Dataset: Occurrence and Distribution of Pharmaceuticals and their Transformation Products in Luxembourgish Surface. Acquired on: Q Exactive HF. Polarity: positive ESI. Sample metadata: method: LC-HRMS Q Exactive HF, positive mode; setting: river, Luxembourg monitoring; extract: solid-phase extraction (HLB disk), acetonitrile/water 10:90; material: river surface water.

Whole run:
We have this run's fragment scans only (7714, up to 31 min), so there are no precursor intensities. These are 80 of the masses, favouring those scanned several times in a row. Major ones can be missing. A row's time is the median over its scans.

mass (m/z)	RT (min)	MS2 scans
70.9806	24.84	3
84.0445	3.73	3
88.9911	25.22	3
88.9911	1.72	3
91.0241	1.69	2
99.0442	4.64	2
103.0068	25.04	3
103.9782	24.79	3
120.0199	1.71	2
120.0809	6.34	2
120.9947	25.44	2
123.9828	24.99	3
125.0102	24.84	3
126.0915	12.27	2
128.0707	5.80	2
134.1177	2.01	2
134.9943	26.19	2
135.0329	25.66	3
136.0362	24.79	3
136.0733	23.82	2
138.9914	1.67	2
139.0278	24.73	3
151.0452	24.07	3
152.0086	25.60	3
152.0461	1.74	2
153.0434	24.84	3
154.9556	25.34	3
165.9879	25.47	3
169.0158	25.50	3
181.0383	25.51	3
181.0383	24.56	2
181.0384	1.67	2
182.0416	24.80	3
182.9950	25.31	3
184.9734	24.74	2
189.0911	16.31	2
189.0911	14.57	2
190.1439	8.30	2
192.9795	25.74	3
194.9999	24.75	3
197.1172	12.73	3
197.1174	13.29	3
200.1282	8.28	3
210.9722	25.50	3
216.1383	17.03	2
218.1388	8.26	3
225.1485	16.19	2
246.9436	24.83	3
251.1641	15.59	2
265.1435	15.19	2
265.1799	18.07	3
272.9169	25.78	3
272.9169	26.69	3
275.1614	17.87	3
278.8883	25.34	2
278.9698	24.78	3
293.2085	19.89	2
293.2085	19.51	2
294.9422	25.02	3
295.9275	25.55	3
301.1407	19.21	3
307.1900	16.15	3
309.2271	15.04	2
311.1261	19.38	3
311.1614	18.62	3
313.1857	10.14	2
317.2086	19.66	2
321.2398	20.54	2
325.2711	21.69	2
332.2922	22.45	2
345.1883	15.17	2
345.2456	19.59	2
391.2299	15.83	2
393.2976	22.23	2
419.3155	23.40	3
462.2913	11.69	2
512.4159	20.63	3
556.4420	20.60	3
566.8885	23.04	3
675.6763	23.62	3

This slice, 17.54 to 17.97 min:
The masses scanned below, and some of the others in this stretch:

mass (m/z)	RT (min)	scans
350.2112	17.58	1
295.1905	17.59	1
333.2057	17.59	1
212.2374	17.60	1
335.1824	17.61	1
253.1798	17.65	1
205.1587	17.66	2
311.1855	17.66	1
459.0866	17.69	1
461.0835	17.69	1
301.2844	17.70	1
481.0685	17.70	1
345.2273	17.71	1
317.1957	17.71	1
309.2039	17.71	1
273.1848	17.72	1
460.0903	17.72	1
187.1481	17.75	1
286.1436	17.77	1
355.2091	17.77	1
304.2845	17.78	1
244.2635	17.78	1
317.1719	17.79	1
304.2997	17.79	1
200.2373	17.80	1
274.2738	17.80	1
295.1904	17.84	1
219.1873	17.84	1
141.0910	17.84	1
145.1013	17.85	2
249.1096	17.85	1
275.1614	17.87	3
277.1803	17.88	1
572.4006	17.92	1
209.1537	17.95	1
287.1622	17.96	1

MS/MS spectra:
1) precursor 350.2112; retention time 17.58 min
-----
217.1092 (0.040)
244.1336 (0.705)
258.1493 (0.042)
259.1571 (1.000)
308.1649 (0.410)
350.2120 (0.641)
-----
Likely formula C23H27NO2 ([M+H]+, ion C23H28NO2+). Estimated probability 0.73.
Fragment ions:
- 244.1336 C15H18NO2+ (C8H10 lost)
- 258.1493 C16H20NO2+ (C7H8 lost)
- 259.1571 C16H21NO2+•
- 308.1649 C20H22NO2+ (C3H6 lost)
- 350.2120 C23H28NO2+ precursor

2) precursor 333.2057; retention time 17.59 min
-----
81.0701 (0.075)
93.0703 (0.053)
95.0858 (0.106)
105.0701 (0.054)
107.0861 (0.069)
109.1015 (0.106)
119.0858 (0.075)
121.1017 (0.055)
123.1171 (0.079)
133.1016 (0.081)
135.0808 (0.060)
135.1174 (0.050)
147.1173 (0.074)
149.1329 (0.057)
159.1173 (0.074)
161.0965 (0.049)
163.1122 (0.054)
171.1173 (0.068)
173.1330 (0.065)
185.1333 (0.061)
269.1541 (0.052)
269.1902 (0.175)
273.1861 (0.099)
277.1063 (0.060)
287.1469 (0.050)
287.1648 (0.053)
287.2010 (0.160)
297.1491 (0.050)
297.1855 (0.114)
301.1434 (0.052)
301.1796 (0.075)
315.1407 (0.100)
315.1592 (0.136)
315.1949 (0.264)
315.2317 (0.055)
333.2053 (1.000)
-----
The ion is C20H29O4+. Estimated probability 0.99.
Fragment ions:
- 81.0701 C6H9+
- 93.0703 C7H9+
- 95.0858 C7H11+
- 105.0701 C8H9+
- 107.0861 C8H11+
- 109.1015 C8H13+
- 119.0858 C9H11+
- 121.1017 C9H13+
- 123.1171 C9H15+
- 133.1016 C10H13+
- 135.0808 C9H11O+ (C11H18O3 lost)
- 135.1174 C10H15+ (C10H14O4 lost)
- 147.1173 C11H15+ (C9H14O4 lost)
- 149.1329 C11H17+ (C9H12O4 lost)
- 159.1173 C12H15+ (C8H14O4 lost)
- 161.0965 C11H13O+ (C9H16O3 lost)
- 163.1122 C11H15O+ (C9H14O3 lost)
- 171.1173 C13H15+ (C7H14O4 lost)
- 173.1330 C13H17+ (C7H12O4 lost)
- 185.1333 C14H17+ (C6H12O4 lost)
- 269.1541 C18H21O2+
- 269.1902 C19H25O+ (CH2O2 + H2O lost)
- 273.1861 C18H25O2+ (C2H4O2 lost)
- 287.1648 C18H23O3+ (C2H6O lost)
- 287.2010 C19H27O2+ (CH2O2 lost)
- 297.1855 C20H25O2+ (2 H2O lost)
- 301.1796 C19H25O3+ (CH4O lost)
- 315.1949 C20H27O3+ (H2O lost)
- 333.2053 C20H29O4+ precursor

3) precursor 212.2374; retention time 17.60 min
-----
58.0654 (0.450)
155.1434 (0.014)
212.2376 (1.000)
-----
The ion is C14H30N+. Estimated probability 1.00.
Fragment ions:
- 58.0654 C3H8N+ (C11H22 lost)
- 212.2376 C14H30N+ precursor

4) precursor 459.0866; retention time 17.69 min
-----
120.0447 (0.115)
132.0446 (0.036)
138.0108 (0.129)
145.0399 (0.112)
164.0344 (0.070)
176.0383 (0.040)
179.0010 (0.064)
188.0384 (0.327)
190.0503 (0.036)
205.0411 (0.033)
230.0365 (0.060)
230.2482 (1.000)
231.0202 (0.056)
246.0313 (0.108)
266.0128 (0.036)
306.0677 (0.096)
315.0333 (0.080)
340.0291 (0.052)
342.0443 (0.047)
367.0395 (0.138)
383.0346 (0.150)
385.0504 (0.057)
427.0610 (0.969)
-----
[M+H]+ of C21H16ClFN4O5: fluoxastrobin, CON=C(C1=NOCCO1)c1ccccc1Oc1ncnc(Oc2ccccc2Cl)c1F. Estimated probability 1.00.
Fragment ions:
- 120.0447 C7H6NO+
- 145.0399 C8H5N2O+
- 164.0344 C8H6NO3+
- 176.0383 C6H8ClFN3+
- 188.0384 C7H8ClFN3+
- 383.0346 C18H9ClFN4O3+ (C3H8O2 lost)
- 427.0610 C20H13ClFN4O4+ (CH4O lost)
Chance of each structure for C21H16ClFN4O5 [M+H]+:
- 1.00 fluoxastrobin, CON=C(C1=NOCCO1)c1ccccc1Oc1ncnc(Oc2ccccc2Cl)c1F
- 0.00 none of these

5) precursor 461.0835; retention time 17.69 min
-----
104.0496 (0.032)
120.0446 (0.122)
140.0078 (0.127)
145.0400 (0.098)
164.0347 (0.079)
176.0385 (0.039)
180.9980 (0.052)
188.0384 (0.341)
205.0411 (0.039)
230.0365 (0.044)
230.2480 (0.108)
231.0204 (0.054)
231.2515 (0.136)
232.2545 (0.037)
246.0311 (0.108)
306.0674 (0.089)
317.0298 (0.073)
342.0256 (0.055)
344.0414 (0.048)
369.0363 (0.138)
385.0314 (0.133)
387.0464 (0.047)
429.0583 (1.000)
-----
Tentative composition C21H17ClFN4O5+. What was isolated is the M+2 isotope of that ion.

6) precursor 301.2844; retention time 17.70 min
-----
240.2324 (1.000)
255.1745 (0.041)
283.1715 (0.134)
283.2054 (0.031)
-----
Likely formula C17H36N2O2 ([M+H]+, ion C17H37N2O2+). Estimated probability 0.83.
Fragment ions:
- 240.2324 C15H30NO+ (C2H7NO lost)
Chance of each structure for C17H36N2O2 [M+H]+:
- 0.49 lauramidopropyl dimethylamine oxide, CCCCCCCCCCCC(=O)NCCC[N+](C)(C)[O-]
- 0.51 none of these

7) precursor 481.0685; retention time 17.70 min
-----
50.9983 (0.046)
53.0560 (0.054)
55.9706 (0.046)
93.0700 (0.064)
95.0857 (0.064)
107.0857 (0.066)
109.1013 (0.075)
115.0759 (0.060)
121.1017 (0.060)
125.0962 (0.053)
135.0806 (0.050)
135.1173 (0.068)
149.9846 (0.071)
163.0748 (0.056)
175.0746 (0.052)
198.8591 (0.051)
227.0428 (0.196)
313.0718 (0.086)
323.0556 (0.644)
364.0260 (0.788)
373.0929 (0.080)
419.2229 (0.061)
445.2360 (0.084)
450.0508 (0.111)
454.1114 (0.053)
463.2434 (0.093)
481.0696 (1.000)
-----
Appears at about the same time as scan 4, and together they fit one molecule, C21H16ClFN4O5, as [M+H]+ there and [M+Na]+ here. C21H16ClFN4O5, [M+Na]+: fluoxastrobin or an isomer (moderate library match). CON=C(C1=NOCCO1)c1ccccc1Oc1ncnc(Oc2ccccc2Cl)c1F.
Fragment ions:
- 450.0508 C20H13ClFN4NaO4+•
- 481.0696 C21H16ClFN4NaO5+ precursor

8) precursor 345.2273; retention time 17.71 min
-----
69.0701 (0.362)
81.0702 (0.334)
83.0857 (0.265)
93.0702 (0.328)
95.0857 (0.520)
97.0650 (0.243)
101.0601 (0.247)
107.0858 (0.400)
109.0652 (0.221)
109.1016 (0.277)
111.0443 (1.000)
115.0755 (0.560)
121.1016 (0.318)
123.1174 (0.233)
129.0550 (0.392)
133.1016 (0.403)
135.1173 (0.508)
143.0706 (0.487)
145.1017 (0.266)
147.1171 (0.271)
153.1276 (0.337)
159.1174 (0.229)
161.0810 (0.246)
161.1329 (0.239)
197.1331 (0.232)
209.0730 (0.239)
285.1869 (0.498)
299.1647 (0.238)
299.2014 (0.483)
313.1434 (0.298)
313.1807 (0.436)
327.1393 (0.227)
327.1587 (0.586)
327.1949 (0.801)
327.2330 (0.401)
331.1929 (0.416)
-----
Tentative composition C18H33O6+. Estimated probability 0.63.
Fragment ions:
- 69.0701 C5H9+
- 81.0702 C6H9+
- 83.0857 C6H11+
- 93.0702 C7H9+
- 95.0857 C7H11+
- 97.0650 C6H9O+
- 101.0601 C5H9O2+
- 107.0858 C8H11+
- 109.0652 C7H9O+
- 109.1016 C8H13+
- 111.0443 C6H7O2+
- 115.0755 C6H11O2+
- 121.1016 C9H13+
- 123.1174 C9H15+
- 129.0550 C6H9O3+
- 133.1016 C10H13+
- 135.1173 C10H15+
- 143.0706 C7H11O3+
- 145.1017 C11H13+
- 147.1171 C11H15+
- 153.1276 C10H17O+ (C8H16O5 lost)
- 159.1174 C12H15+
- 161.0810 C7H13O4+ (C11H20O2 lost)
- 161.1329 C12H17+
- 197.1331 C15H17+

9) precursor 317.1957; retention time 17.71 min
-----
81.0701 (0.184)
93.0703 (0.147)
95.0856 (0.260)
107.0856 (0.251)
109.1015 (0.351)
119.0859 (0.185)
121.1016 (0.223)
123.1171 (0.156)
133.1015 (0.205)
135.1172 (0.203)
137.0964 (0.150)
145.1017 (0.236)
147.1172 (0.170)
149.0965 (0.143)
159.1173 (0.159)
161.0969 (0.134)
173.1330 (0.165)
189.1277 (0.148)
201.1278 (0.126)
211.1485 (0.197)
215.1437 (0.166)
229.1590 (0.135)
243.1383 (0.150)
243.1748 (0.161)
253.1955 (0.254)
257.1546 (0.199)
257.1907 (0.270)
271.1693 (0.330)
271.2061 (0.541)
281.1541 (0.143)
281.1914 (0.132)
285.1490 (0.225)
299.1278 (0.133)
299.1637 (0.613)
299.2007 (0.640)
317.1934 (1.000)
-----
Tentative composition C16H29O6+. This spectrum alone may not be enough to confirm it.

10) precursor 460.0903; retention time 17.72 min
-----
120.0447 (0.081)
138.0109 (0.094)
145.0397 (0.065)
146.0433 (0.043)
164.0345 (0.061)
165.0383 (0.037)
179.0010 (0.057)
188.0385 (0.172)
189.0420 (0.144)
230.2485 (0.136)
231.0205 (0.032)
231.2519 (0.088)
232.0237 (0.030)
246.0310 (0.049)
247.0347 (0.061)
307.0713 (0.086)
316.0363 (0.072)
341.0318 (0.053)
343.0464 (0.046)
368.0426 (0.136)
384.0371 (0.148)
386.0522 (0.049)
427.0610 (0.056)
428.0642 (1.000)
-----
The ion is C21H17ClFN4O5+. What was isolated is the M+1 isotope of that ion.

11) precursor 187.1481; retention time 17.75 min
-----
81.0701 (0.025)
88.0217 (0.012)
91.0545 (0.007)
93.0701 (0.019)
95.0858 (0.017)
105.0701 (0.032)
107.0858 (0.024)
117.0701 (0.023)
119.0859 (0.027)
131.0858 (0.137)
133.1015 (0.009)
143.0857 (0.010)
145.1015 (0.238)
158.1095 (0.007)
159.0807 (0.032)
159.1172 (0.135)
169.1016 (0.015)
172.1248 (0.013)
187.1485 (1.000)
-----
The ion is C14H19+. Estimated probability 1.00.
Fragment ions:
- 81.0701 C6H9+ (C8H10 lost)
- 93.0701 C7H9+ (C7H10 lost)
- 95.0858 C7H11+ (C7H8 lost)
- 105.0701 C8H9+ (C6H10 lost)
- 107.0858 C8H11+ (C6H8 lost)
- 117.0701 C9H9+ (C5H10 lost)
- 119.0859 C9H11+ (C5H8 lost)
- 131.0858 C10H11+ (C4H8 lost)
- 143.0857 C11H11+ (C3H8 lost)
- 145.1015 C11H13+ (C3H6 lost)
- 159.1172 C12H15+ (C2H4 lost)
- 187.1485 C14H19+ precursor

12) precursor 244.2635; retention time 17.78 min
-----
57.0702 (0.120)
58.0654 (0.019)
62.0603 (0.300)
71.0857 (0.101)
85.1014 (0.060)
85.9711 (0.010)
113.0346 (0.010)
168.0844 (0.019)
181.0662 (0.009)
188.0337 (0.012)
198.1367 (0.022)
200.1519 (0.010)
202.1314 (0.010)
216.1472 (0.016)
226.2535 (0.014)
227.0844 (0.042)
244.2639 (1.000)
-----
Likely formula C15H33NO ([M+H]+, ion C15H34NO+). Estimated probability 0.96.
Fragment ions:
- 57.0702 C4H9+ (C11H25NO lost)
- 58.0654 C3H8N+ (C12H26O lost)
- 62.0603 C2H8NO+ (C13H26 lost)
- 71.0857 C5H11+ (C10H23NO lost)
- 85.1014 C6H13+ (C9H21NO lost)
- 226.2535 C15H32N+ (H2O lost)
- 244.2639 C15H34NO+ precursor
Chance of each structure for C15H33NO [M+H]+:
- 0.15 2-(tridecan-2-ylamino)ethanol, CCCCCCCCCCCC(C)NCCO
- 0.85 none of these

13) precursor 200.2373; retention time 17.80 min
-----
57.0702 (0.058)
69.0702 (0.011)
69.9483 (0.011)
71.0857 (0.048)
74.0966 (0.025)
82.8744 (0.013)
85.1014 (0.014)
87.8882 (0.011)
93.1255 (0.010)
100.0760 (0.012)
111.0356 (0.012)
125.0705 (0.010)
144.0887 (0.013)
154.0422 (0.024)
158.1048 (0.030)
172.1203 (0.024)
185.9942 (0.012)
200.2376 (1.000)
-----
The ion is C13H30N+.

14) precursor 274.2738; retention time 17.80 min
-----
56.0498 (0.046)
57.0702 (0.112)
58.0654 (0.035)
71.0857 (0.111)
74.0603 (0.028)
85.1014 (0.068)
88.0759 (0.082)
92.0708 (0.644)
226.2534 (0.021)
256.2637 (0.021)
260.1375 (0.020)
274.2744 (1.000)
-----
Likely formula C16H35NO2 ([M+H]+, ion C16H36NO2+). Estimated probability 0.76.
Fragment ions:
- 56.0498 C3H6N+
- 57.0702 C4H9+
- 58.0654 C3H8N+
- 71.0857 C5H11+
- 74.0603 C3H8NO+
- 85.1014 C6H13+ (C10H23NO2 lost)
- 88.0759 C4H10NO+ (C12H26O lost)
- 92.0708 C3H10NO2+ (C13H26 lost)
- 274.2744 C16H36NO2+ precursor

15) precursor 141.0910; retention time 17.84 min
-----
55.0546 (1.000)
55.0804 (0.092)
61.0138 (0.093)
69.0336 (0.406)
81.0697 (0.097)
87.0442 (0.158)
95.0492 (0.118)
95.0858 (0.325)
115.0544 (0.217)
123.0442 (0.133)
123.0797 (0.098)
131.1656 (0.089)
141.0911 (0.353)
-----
Likely formula C8H12O2 ([M+H]+, ion C8H13O2+). Estimated probability 0.75.
Fragment ions:
- 55.0546 C4H7+ (C4H6O2 lost)
- 69.0336 C4H5O+ (C4H8O lost)
- 81.0697 C6H9+ (C2H4O2 lost)
- 87.0442 C4H7O2+ (C4H6 lost)
- 95.0492 C6H7O+ (C2H6O lost)
- 95.0858 C7H11+ (CH2O2 lost)
- 123.0797 C8H11O+ (H2O lost)
- 141.0911 C8H13O2+ precursor

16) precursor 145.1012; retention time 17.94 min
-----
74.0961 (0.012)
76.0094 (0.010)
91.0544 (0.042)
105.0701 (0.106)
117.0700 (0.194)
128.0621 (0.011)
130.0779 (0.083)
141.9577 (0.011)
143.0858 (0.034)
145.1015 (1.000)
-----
The ion is C11H13+. Estimated probability 1.00.
Fragment ions:
- 91.0544 C7H7+ (C4H6 lost)
- 105.0701 C8H9+ (C3H4 lost)
- 117.0700 C9H9+ (C2H4 lost)
- 130.0779 C10H10+•
- 145.1015 C11H13+ precursor

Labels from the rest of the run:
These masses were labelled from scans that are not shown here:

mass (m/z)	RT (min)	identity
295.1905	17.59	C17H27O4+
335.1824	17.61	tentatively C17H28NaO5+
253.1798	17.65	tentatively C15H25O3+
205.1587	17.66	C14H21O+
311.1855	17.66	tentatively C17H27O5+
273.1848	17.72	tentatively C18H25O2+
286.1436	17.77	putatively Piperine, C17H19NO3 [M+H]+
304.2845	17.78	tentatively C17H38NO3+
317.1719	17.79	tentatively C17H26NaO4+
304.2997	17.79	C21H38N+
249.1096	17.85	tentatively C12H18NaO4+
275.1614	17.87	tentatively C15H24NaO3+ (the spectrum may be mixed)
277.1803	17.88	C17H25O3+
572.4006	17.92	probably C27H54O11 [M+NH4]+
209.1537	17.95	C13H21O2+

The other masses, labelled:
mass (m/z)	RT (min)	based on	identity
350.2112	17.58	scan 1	probably C23H27NO2 [M+H]+
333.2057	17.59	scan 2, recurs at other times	C20H29O4+ (perhaps background, or a peak's tail)
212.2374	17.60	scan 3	C14H30N+
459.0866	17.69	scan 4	fluoxastrobin, C21H16ClFN4O5 [M+H]+
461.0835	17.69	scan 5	perhaps an isotope peak of C21H17ClFN4O5+
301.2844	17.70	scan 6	probably C17H36N2O2 [M+H]+
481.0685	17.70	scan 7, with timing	probably [M+Na]+ of the molecule that gives 459.0866 (fluoxastrobin)
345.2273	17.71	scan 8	tentatively C18H33O6+
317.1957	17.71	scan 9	tentatively C16H29O6+
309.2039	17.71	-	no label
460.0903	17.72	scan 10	perhaps an isotope peak of C21H17ClFN4O5+
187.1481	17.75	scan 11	C14H19+
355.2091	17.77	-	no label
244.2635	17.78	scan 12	probably C15H33NO [M+H]+
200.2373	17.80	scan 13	probably C13H30N+
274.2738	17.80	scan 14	probably C16H35NO2 [M+H]+
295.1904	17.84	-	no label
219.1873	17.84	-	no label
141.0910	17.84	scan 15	probably C8H12O2 [M+H]+
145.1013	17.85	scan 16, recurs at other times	C11H13+ (perhaps background, or a peak's tail)
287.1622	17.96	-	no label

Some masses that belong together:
- At 17.69 min, 2 masses probably come from one molecule, fluoxastrobin (C21H16ClFN4O5): 459.0866 [M+H]+ and 481.0685 [M+Na]+.